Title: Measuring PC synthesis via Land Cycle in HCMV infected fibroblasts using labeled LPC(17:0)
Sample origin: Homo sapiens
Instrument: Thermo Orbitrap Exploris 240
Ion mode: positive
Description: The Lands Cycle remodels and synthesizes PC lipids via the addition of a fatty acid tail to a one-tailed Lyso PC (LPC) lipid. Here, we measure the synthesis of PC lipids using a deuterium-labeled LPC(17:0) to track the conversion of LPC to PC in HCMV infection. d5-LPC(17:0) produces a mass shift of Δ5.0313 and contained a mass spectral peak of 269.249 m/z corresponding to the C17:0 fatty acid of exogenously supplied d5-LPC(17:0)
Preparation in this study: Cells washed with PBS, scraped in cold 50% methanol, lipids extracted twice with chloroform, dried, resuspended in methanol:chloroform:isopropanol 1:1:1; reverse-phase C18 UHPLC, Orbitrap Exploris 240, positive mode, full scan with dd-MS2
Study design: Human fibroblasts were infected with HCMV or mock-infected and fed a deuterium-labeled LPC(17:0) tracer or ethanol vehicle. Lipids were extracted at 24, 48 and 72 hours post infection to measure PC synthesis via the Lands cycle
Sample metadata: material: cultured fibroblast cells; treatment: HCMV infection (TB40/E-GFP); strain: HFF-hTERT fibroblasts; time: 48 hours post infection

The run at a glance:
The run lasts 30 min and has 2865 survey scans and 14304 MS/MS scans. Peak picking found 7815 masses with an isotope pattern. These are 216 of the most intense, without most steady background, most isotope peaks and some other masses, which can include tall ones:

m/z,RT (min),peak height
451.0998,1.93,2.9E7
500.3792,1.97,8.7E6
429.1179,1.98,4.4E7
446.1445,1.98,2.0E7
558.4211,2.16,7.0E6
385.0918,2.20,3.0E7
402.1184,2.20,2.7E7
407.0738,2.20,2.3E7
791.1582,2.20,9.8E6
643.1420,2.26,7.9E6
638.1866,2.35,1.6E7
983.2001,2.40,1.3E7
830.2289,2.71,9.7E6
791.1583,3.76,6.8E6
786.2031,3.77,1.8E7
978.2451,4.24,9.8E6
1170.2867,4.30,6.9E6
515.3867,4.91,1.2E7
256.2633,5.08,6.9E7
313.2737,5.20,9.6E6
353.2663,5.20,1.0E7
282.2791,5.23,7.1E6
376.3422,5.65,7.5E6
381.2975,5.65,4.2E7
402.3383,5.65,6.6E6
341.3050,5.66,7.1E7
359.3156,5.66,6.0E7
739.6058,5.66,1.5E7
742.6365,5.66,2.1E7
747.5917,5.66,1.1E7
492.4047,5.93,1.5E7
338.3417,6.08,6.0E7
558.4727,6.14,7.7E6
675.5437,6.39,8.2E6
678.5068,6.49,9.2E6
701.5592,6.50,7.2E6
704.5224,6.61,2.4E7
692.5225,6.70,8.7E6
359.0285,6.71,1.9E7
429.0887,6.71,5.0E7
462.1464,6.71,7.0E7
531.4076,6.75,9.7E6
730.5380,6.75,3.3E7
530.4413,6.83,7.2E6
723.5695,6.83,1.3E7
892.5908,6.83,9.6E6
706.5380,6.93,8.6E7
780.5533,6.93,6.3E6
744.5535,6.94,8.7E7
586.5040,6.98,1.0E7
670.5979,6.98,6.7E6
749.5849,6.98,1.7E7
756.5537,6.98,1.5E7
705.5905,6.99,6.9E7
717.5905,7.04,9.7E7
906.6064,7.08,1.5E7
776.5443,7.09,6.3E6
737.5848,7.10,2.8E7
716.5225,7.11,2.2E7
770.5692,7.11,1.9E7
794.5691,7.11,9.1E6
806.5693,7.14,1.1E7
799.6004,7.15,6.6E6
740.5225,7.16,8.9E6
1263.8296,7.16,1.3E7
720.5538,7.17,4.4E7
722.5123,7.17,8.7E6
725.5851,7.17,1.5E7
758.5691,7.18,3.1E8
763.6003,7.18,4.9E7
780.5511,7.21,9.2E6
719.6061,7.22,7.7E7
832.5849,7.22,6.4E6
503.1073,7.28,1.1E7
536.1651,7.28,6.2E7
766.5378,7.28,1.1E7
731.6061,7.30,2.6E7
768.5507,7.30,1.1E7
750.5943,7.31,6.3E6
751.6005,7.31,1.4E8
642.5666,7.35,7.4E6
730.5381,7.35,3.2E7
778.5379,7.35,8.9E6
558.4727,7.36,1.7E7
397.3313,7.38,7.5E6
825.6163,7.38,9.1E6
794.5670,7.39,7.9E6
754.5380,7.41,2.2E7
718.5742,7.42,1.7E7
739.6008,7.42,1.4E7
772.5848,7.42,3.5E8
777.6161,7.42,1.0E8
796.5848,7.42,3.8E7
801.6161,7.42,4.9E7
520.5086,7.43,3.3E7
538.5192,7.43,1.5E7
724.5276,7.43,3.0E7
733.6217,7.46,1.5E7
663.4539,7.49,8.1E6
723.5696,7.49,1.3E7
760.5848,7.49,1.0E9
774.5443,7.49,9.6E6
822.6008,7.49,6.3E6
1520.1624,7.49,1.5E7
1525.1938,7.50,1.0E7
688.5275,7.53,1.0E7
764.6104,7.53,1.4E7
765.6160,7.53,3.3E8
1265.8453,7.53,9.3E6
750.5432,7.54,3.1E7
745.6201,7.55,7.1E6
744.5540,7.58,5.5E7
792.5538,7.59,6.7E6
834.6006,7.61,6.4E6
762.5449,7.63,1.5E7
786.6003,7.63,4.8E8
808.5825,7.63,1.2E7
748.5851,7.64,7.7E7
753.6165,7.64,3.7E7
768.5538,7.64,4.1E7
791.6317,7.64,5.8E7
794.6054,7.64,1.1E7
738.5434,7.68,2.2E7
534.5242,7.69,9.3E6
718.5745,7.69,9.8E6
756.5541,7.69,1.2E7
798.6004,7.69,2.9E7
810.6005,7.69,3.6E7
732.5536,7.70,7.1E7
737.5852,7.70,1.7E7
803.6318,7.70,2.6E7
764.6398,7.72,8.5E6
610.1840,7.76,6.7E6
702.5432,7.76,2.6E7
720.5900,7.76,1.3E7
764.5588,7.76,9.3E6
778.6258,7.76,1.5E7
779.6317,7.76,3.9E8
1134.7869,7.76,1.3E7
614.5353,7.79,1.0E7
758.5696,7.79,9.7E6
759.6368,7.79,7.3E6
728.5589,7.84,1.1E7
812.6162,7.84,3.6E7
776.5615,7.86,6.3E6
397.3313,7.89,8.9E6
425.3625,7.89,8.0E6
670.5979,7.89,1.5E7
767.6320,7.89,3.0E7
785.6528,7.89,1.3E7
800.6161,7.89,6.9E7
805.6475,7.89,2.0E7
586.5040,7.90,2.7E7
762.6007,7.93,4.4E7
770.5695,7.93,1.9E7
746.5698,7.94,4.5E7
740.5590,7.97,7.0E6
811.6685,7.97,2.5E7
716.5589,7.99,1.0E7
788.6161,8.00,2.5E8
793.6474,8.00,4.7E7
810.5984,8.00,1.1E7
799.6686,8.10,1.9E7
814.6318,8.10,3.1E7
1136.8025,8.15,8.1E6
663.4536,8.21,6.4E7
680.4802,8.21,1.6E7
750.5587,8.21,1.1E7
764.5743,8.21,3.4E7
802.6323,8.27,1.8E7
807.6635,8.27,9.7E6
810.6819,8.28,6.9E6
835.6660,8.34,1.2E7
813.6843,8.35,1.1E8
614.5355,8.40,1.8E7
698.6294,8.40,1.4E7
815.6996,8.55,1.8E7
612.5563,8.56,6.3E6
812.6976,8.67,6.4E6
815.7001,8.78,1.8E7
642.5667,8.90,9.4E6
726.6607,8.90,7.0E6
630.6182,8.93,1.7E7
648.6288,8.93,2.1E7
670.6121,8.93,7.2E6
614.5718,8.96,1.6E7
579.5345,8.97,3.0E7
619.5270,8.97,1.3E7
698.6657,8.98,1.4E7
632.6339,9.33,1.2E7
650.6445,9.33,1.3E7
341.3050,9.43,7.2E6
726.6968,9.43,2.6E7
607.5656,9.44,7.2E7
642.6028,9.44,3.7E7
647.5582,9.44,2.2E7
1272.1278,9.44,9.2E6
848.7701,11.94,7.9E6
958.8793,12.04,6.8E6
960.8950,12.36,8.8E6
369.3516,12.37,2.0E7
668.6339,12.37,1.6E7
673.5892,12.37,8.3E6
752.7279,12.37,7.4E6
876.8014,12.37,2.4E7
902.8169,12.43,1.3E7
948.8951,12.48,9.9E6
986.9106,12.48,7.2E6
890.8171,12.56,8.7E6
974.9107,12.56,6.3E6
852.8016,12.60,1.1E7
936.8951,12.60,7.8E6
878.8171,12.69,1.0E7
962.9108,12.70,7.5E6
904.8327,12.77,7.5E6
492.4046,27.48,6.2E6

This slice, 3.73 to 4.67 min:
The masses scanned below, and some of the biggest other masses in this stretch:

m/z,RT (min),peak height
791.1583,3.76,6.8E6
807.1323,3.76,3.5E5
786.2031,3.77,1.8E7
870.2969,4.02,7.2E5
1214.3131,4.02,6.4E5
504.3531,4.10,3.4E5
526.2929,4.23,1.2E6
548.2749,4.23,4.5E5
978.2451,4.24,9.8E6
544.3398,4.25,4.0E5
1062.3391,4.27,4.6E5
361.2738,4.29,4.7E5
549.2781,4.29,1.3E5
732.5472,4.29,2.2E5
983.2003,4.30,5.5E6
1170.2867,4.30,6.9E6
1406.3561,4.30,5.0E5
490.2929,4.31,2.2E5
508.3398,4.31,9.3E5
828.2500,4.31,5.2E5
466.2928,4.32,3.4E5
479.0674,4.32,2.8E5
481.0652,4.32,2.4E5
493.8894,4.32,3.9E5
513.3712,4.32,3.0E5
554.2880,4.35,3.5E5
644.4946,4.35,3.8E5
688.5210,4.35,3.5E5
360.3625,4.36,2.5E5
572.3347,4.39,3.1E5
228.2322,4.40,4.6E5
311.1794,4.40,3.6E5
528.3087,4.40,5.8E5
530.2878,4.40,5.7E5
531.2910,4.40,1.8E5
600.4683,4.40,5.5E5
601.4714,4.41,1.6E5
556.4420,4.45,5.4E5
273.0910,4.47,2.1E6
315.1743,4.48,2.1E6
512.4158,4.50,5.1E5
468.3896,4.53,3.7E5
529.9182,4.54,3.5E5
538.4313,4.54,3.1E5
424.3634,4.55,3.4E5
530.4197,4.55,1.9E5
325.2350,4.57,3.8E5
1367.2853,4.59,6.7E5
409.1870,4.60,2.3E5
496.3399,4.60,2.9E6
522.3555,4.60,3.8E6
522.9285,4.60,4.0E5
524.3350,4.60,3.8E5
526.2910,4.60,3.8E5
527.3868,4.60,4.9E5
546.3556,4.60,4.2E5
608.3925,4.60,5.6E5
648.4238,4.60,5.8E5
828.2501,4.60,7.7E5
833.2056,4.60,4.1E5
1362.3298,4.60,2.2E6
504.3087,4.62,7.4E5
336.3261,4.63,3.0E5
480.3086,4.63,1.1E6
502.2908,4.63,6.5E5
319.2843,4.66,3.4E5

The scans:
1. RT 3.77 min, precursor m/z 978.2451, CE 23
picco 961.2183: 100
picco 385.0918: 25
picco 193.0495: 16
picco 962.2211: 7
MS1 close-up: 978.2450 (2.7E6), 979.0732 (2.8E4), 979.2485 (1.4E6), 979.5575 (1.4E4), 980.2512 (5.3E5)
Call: Precursor loses NH3 to 961.2183. [M+NH4]+ of C50H40O20, probably O=C1OCCOC(=O)c2ccc(cc2)C(=O)OCCOC(=O)c2ccc(cc2)C(=O)OCCOC(=O)c2ccc(cc2)C(=O)OCCOC(=O)c2ccc(cc2)C(=O)OCCOC(=O)c2ccc1cc2.
Chance of each structure for C50H40O20 [M+NH4]+: O=C1OCCOC(=O)c2ccc(cc2)C(=O)OCCOC(=O)c2ccc(cc2)C(=O)OCCOC(=O)c2ccc(cc2)C(=O)OCCOC(=O)c2ccc(cc2)C(=O)OCCOC(=O)c2ccc1cc2 0.80 | other 0.20

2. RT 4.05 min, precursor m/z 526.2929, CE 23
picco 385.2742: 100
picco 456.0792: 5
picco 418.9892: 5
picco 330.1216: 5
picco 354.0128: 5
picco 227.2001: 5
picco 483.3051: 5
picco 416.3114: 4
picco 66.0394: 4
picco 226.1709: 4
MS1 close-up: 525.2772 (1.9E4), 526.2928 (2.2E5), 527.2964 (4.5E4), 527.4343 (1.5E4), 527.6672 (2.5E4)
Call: LPE 22:6, C27H44NO7P, [M+H]+; lysophosphatidylethanolamine by its class-specific fragments.

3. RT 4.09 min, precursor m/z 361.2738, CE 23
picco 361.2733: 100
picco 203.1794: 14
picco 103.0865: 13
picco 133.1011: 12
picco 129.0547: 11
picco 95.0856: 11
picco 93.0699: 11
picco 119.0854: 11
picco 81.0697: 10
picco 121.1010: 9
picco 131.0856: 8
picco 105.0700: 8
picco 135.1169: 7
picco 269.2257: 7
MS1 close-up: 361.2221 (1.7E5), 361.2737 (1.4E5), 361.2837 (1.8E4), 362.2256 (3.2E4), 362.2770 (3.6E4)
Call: The ion is C23H37O3+.

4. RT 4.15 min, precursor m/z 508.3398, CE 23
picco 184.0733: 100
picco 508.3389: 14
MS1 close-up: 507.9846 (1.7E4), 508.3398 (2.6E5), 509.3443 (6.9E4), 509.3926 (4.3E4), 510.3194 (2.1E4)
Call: The ion is C25H51NO7P+. Likely class: Glycerophospholipids.

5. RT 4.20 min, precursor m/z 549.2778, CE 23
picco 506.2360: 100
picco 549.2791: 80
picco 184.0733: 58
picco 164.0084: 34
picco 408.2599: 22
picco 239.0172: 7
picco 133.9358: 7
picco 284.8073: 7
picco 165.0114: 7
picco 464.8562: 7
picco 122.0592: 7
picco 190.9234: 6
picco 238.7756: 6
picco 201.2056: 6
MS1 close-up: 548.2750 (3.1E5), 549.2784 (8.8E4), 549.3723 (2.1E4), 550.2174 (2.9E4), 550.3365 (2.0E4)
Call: The ion is C27H44NNaO7P+. What was isolated is the M+1 isotope of that ion.

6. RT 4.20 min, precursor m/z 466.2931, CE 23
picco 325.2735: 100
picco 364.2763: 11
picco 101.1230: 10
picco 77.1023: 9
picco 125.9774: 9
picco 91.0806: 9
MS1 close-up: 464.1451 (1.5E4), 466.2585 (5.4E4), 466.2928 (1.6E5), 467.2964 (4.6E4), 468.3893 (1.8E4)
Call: [M+H]+ of LPE 17:1, C22H44NO7P (rule-based lipid annotation). Double-bond position and branching are not determined.

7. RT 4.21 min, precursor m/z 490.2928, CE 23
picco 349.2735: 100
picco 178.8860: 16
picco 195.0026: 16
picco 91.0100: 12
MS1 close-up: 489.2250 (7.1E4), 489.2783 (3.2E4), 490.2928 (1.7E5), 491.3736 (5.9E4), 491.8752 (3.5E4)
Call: Precursor loses C2H8NO4P to 349.2735. Ion formula probably C24H45NO7P+. This ion alone may not settle the call.

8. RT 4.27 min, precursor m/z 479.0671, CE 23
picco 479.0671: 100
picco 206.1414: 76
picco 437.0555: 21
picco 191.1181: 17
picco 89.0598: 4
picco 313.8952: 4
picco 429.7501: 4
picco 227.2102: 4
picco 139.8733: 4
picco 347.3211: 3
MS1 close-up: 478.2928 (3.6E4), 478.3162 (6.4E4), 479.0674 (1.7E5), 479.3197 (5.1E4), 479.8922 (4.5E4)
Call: Precursor loses C2H2O to 437.0555. Tentatively CCN(CC)c1ccc(N=Nc2c(Br)cc([N+](=O)[O-])cc2[N+](=O)[O-])c(NC(C)=O)c1 (C18H19BrN6O5, [M+H]+). Likely class: Benzene and substituted derivatives.
Chance of each structure for C18H19BrN6O5 [M+H]+: CCN(CC)c1ccc(N=Nc2c(Br)cc([N+](=O)[O-])cc2[N+](=O)[O-])c(NC(C)=O)c1 0.58 | other 0.42

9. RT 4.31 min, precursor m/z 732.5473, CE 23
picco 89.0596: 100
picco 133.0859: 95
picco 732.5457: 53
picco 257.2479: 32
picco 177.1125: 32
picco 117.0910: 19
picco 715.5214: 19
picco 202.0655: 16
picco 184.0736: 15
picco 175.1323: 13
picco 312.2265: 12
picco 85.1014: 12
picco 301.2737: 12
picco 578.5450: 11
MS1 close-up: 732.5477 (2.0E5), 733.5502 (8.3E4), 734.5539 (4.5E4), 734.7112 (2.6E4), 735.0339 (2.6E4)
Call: Precursor loses NH3 to 715.5214. Tentatively CCCCCCCCCCCCOCCOCCOCCOCCOCCOCCOCCOCCOCCOCCOCCOCCO or a related isomer (C36H74O13, [M+NH4]+). Likely class: Organooxygen compounds.

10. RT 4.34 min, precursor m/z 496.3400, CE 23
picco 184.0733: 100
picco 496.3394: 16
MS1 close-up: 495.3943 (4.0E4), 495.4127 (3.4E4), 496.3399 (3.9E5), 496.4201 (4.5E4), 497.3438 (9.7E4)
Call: The ion is C24H51NO7P+. Likely class: Glycerophospholipids.

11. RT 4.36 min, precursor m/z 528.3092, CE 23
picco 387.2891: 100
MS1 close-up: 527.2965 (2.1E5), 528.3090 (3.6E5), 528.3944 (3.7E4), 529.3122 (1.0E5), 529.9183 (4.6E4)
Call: Level 3: LPE 22:5 | C27H46NO7P | [M+H]+.

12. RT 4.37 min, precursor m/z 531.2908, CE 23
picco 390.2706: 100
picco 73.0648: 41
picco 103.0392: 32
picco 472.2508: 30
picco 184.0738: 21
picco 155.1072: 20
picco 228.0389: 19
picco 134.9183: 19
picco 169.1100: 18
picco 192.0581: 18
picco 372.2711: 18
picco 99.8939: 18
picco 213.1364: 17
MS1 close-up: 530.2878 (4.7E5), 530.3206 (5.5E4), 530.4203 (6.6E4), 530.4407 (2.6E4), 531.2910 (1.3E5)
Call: Precursor loses C2H8NO4P to 390.2706. Ion formula probably C26H45NO8P+. What was isolated is the M+1 isotope of that ion.

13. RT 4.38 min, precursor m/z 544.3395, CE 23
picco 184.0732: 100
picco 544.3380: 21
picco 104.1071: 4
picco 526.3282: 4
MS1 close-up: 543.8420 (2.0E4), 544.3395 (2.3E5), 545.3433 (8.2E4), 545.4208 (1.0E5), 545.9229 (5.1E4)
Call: Level 3: LPC 20:4 | C28H50NO7P | [M+H]+.

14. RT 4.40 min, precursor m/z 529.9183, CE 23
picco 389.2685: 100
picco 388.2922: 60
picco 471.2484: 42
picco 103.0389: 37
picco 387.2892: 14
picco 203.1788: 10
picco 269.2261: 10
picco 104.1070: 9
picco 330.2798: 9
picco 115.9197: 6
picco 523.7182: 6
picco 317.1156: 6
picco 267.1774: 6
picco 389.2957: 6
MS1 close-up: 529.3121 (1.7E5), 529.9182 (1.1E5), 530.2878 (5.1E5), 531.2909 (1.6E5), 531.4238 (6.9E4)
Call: No confident formula. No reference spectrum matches. The spectrum may be mixed.

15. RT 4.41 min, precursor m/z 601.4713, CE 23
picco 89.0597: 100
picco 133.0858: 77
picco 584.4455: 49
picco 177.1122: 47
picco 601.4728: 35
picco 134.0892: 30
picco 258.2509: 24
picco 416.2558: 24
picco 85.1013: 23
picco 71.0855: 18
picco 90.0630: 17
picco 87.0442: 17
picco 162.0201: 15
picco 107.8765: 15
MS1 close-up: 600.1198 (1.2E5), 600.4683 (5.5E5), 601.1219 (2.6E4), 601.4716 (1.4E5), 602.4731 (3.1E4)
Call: Precursor loses NH3 to 584.4455. Tentatively Polidocanol, CCCCCCCCCCCCOCCOCCOCCOCCOCCOCCOCCOCCOCCO or a related isomer (C30H62O10, [M+NH4]+). Likely class: Organooxygen compounds. What was isolated is the M+1 isotope of that ion.

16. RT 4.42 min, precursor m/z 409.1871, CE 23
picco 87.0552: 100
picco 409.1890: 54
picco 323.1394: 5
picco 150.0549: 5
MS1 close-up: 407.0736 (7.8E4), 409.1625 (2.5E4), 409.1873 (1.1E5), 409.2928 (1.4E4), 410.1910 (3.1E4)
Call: Likely formula C22H24N4O4 ([M+H]+, ion C22H25N4O4+).

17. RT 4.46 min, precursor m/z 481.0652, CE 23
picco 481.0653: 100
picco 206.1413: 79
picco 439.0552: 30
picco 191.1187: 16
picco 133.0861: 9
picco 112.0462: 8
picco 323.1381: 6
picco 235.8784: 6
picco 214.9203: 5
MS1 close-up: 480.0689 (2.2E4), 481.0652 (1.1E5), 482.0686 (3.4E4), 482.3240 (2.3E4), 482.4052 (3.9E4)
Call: Precursor loses C2H2O to 439.0552. No confident formula. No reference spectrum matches.

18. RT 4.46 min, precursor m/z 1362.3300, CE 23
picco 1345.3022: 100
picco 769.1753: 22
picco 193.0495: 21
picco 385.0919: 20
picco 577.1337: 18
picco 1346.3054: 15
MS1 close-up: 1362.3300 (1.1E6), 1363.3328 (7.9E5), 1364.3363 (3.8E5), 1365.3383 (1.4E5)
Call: Precursor loses NH3 to 1345.3022. Tentatively O=C1OCCOC(=O)c2ccc(cc2)C(=O)OCCOC(=O)c2ccc(cc2)C(=O)OCCOC(=O)c2ccc(cc2)C(=O)OCCOC(=O)c2ccc(cc2)C(=O)OCCOC(=O)c2ccc(cc2)C(=O)OCCOC(=O)c2ccc(cc2)C(=O)OCCOC(=O)c2ccc1cc2 or a related isomer (C70H56O28, [M+NH4]+).
Chance of each structure for C70H56O28 [M+NH4]+: O=C1OCCOC(=O)c2ccc(cc2)C(=O)OCCOC(=O)c2ccc(cc2)C(=O)OCCOC(=O)c2ccc(cc2)C(=O)OCCOC(=O)c2ccc(cc2)C(=O)OCCOC(=O)c2ccc(cc2)C(=O)OCCOC(=O)c2ccc(cc2)C(=O)OCCOC(=O)c2ccc1cc2 0.18 | other 0.82

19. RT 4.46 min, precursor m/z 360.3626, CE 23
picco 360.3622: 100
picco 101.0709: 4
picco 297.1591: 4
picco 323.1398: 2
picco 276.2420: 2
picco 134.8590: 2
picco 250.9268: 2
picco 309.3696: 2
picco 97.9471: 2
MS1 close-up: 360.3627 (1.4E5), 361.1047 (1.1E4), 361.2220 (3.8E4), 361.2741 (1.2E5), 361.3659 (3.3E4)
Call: Ion formula probably C25H46N+. This scan alone may not settle the call.

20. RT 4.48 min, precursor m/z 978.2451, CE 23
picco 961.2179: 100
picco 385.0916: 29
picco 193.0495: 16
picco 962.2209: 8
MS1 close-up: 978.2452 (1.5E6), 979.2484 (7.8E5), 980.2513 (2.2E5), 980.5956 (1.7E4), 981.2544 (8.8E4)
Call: Precursor loses NH3 to 961.2179. [M+NH4]+ of C50H40O20, probably O=C1OCCOC(=O)c2ccc(cc2)C(=O)OCCOC(=O)c2ccc(cc2)C(=O)OCCOC(=O)c2ccc(cc2)C(=O)OCCOC(=O)c2ccc(cc2)C(=O)OCCOC(=O)c2ccc1cc2.
Chance of each structure for C50H40O20 [M+NH4]+: O=C1OCCOC(=O)c2ccc(cc2)C(=O)OCCOC(=O)c2ccc(cc2)C(=O)OCCOC(=O)c2ccc(cc2)C(=O)OCCOC(=O)c2ccc(cc2)C(=O)OCCOC(=O)c2ccc1cc2 0.80 | other 0.20

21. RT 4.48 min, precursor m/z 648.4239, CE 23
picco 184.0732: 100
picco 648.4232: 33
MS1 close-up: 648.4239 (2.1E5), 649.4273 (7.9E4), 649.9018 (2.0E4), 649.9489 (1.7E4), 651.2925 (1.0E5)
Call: Likely formula C33H64NO10P ([M+H-H2O]+, ion C33H63NO9P+). Likely class: Glycerophospholipids.

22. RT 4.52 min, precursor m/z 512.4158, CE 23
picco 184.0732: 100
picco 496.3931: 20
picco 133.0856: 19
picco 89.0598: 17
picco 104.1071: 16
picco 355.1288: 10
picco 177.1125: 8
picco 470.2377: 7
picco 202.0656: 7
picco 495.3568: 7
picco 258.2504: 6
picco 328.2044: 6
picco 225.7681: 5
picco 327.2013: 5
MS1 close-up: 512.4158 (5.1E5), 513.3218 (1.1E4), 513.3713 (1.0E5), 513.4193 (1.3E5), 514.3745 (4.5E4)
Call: No confident formula. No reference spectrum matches.

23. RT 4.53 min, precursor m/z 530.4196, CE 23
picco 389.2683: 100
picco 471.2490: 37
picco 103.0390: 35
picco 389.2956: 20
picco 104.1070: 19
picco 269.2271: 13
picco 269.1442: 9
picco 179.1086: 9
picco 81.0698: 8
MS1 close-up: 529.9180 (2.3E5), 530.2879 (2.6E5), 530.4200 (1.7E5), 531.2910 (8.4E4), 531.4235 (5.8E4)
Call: No confident formula. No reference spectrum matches. The spectrum may be mixed.

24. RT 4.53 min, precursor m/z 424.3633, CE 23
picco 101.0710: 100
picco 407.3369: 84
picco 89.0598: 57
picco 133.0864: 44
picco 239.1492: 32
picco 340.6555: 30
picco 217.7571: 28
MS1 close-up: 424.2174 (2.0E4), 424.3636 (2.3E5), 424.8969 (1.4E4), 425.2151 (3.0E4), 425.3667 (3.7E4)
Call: Precursor loses NH3 to 407.3369. Ion formula probably C22H50NO6+.

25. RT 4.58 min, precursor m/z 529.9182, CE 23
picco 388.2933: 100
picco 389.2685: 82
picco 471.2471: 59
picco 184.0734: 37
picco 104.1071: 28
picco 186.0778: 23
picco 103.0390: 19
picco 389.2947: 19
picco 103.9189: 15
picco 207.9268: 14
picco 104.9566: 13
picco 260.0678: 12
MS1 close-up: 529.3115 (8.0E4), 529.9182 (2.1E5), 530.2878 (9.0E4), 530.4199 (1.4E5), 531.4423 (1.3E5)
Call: No confident formula. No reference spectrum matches. The spectrum may be mixed.

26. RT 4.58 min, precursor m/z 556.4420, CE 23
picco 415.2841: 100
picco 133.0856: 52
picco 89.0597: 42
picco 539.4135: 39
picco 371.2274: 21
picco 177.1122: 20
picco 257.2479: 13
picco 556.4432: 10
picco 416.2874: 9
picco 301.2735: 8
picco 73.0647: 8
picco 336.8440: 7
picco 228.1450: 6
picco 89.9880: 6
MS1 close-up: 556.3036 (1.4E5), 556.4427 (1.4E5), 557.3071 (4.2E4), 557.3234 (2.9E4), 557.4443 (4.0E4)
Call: The ion is C28H62NO9+. The spectrum may be mixed.

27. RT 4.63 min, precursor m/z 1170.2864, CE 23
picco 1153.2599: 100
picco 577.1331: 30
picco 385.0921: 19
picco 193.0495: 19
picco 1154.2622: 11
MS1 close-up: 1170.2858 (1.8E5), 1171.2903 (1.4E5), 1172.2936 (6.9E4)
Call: Precursor loses NH3 to 1153.2599. Tentatively O=C1OCCOC(=O)c2ccc(cc2)C(=O)OCCOC(=O)c2ccc(cc2)C(=O)OCCOC(=O)c2ccc(cc2)C(=O)OCCOC(=O)c2ccc(cc2)C(=O)OCCOC(=O)c2ccc(cc2)C(=O)OCCOC(=O)c2ccc1cc2 (C60H48O24, [M+NH4]+).
Chance of each structure for C60H48O24 [M+NH4]+: O=C1OCCOC(=O)c2ccc(cc2)C(=O)OCCOC(=O)c2ccc(cc2)C(=O)OCCOC(=O)c2ccc(cc2)C(=O)OCCOC(=O)c2ccc(cc2)C(=O)OCCOC(=O)c2ccc(cc2)C(=O)OCCOC(=O)c2ccc1cc2 0.67 | other 0.33

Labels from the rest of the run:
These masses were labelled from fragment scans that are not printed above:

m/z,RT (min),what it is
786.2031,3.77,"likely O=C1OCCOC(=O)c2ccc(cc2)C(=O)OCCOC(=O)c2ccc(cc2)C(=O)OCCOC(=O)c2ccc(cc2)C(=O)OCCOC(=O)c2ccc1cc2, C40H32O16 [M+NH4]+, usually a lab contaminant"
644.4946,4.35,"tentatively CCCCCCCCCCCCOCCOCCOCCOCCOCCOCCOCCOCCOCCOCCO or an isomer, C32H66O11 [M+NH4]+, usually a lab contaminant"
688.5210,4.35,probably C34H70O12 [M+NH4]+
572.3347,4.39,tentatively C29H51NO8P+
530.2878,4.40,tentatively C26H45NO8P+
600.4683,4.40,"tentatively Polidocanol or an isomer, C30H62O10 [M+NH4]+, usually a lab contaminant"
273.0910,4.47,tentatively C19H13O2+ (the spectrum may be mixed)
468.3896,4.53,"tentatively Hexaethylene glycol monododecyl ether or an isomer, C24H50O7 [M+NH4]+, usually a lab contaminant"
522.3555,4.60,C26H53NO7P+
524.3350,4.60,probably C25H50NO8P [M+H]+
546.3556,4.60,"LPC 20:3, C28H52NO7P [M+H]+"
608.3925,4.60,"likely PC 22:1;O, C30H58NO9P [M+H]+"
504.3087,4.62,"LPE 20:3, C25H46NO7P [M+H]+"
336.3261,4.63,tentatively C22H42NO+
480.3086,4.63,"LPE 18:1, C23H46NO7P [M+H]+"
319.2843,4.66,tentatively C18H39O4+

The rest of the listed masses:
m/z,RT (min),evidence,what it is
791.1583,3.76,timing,"probably [M+Na]+ of the molecule that gives 786.2031 (C40H32O16), usually a lab contaminant"
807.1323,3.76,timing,"probably [M+K]+ of the molecule that gives 786.2031 (C40H32O16), usually a lab contaminant"
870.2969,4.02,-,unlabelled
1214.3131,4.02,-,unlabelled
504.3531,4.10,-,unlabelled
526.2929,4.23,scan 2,"LPE 22:6, C27H44NO7P [M+H]+"
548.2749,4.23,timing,probably [M+Na]+ of the molecule that gives 526.2929 (LPE 22:6)
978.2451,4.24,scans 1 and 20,"likely O=C1OCCOC(=O)c2ccc(cc2)C(=O)OCCOC(=O)c2ccc(cc2)C(=O)OCCOC(=O)c2ccc(cc2)C(=O)OCCOC(=O)c2ccc(cc2)C(=O)OCCOC(=O)c2ccc1cc2, C50H40O20 [M+NH4]+, usually a lab contaminant"
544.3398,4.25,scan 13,"LPC 20:4, C28H50NO7P [M+H]+"
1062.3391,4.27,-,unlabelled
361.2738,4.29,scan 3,C23H37O3+
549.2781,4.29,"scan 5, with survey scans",probably an isotope peak of 548.2749
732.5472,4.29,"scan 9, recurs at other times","tentatively CCCCCCCCCCCCOCCOCCOCCOCCOCCOCCOCCOCCOCCOCCOCCOCCO or an isomer, C36H74O13 [M+NH4]+, usually a lab contaminant (perhaps background, or a peak's tail)"
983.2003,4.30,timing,"probably [M+Na]+ of the molecule that gives 978.2451 (C50H40O20), usually a lab contaminant"
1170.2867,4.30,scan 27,"tentatively O=C1OCCOC(=O)c2ccc(cc2)C(=O)OCCOC(=O)c2ccc(cc2)C(=O)OCCOC(=O)c2ccc(cc2)C(=O)OCCOC(=O)c2ccc(cc2)C(=O)OCCOC(=O)c2ccc(cc2)C(=O)OCCOC(=O)c2ccc1cc2, C60H48O24 [M+NH4]+"
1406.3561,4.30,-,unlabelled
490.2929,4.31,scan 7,tentatively C24H45NO7P+
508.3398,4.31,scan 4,C25H51NO7P+
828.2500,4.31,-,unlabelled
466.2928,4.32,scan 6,"LPE 17:1, C22H44NO7P [M+H]+"
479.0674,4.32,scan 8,"tentatively CCN(CC)c1ccc(N=Nc2c(Br)cc([N+](=O)[O-])cc2[N+](=O)[O-])c(NC(C)=O)c1, C18H19BrN6O5 [M+H]+, usually a lab contaminant"
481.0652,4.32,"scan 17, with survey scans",probably an isotope peak of 479.0674
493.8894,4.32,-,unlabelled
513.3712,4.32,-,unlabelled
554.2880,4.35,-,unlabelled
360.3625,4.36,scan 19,tentatively C25H46N+
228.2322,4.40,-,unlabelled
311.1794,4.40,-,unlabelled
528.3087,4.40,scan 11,"LPE 22:5, C27H46NO7P [M+H]+"
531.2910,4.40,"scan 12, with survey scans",probably an isotope peak of 530.2878
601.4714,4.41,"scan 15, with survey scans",probably an isotope peak of 600.4683
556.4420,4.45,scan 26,C28H62NO9+ (the spectrum may be mixed)
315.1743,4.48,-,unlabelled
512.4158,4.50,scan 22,unlabelled
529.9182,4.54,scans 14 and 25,unlabelled
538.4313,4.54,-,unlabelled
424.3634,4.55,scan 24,tentatively C22H50NO6+
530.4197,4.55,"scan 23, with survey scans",probably an isotope peak of 529.9182
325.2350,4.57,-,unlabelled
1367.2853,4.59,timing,probably [M+Na]+ of the molecule that gives 1362.3298 (C70H56O28)
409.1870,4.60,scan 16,probably C22H24N4O4 [M+H]+
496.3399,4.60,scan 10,C24H51NO7P+
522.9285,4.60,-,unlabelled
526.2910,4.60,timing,probably [M+Na]+ of the molecule that gives 504.3087 (LPE 20:3)
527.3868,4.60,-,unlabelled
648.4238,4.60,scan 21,probably C33H64NO10P [M+H-H2O]+
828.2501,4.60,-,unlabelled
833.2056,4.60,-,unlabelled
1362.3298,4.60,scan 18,"tentatively O=C1OCCOC(=O)c2ccc(cc2)C(=O)OCCOC(=O)c2ccc(cc2)C(=O)OCCOC(=O)c2ccc(cc2)C(=O)OCCOC(=O)c2ccc(cc2)C(=O)OCCOC(=O)c2ccc(cc2)C(=O)OCCOC(=O)c2ccc(cc2)C(=O)OCCOC(=O)c2ccc1cc2 or an isomer, C70H56O28 [M+NH4]+"
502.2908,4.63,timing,probably [M+Na]+ of the molecule that gives 480.3086 (LPE 18:1)

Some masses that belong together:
- At 3.77 min, 3 masses probably come from one molecule, likely O=C1OCCOC(=O)c2ccc(cc2)C(=O)OCCOC(=O)c2ccc(cc2)C(=O)OCCOC(=O)c2ccc(cc2)C(=O)OCCOC(=O)c2ccc1cc2 (C40H32O16), usually a lab contaminant: 786.2031 [M+NH4]+, 791.1583 [M+Na]+ and 807.1323 [M+K]+.
- At 4.23 min, 2 masses probably come from one molecule, LPE 22:6 (C27H44NO7P): 526.2929 [M+H]+ and 548.2749 [M+Na]+.
- At 4.24 min, 2 masses probably come from one molecule, likely O=C1OCCOC(=O)c2ccc(cc2)C(=O)OCCOC(=O)c2ccc(cc2)C(=O)OCCOC(=O)c2ccc(cc2)C(=O)OCCOC(=O)c2ccc(cc2)C(=O)OCCOC(=O)c2ccc1cc2 (C50H40O20), usually a lab contaminant: 978.2451 [M+NH4]+ and 983.2003 [M+Na]+.
- At 4.60 min, 2 masses probably come from one molecule, tentatively O=C1OCCOC(=O)c2ccc(cc2)C(=O)OCCOC(=O)c2ccc(cc2)C(=O)OCCOC(=O)c2ccc(cc2)C(=O)OCCOC(=O)c2ccc(cc2)C(=O)OCCOC(=O)c2ccc(cc2)C(=O)OCCOC(=O)c2ccc(cc2)C(=O)OCCOC(=O)c2ccc1cc2 or an isomer (C70H56O28): 1362.3298 [M+NH4]+ and 1367.2853 [M+Na]+.
- At 4.62 min, 2 masses probably come from one molecule, LPE 20:3 (C25H46NO7P): 504.3087 [M+H]+ and 526.2910 [M+Na]+.
- At 4.63 min, 2 masses probably come from one molecule, LPE 18:1 (C23H46NO7P): 480.3086 [M+H]+ and 502.2908 [M+Na]+.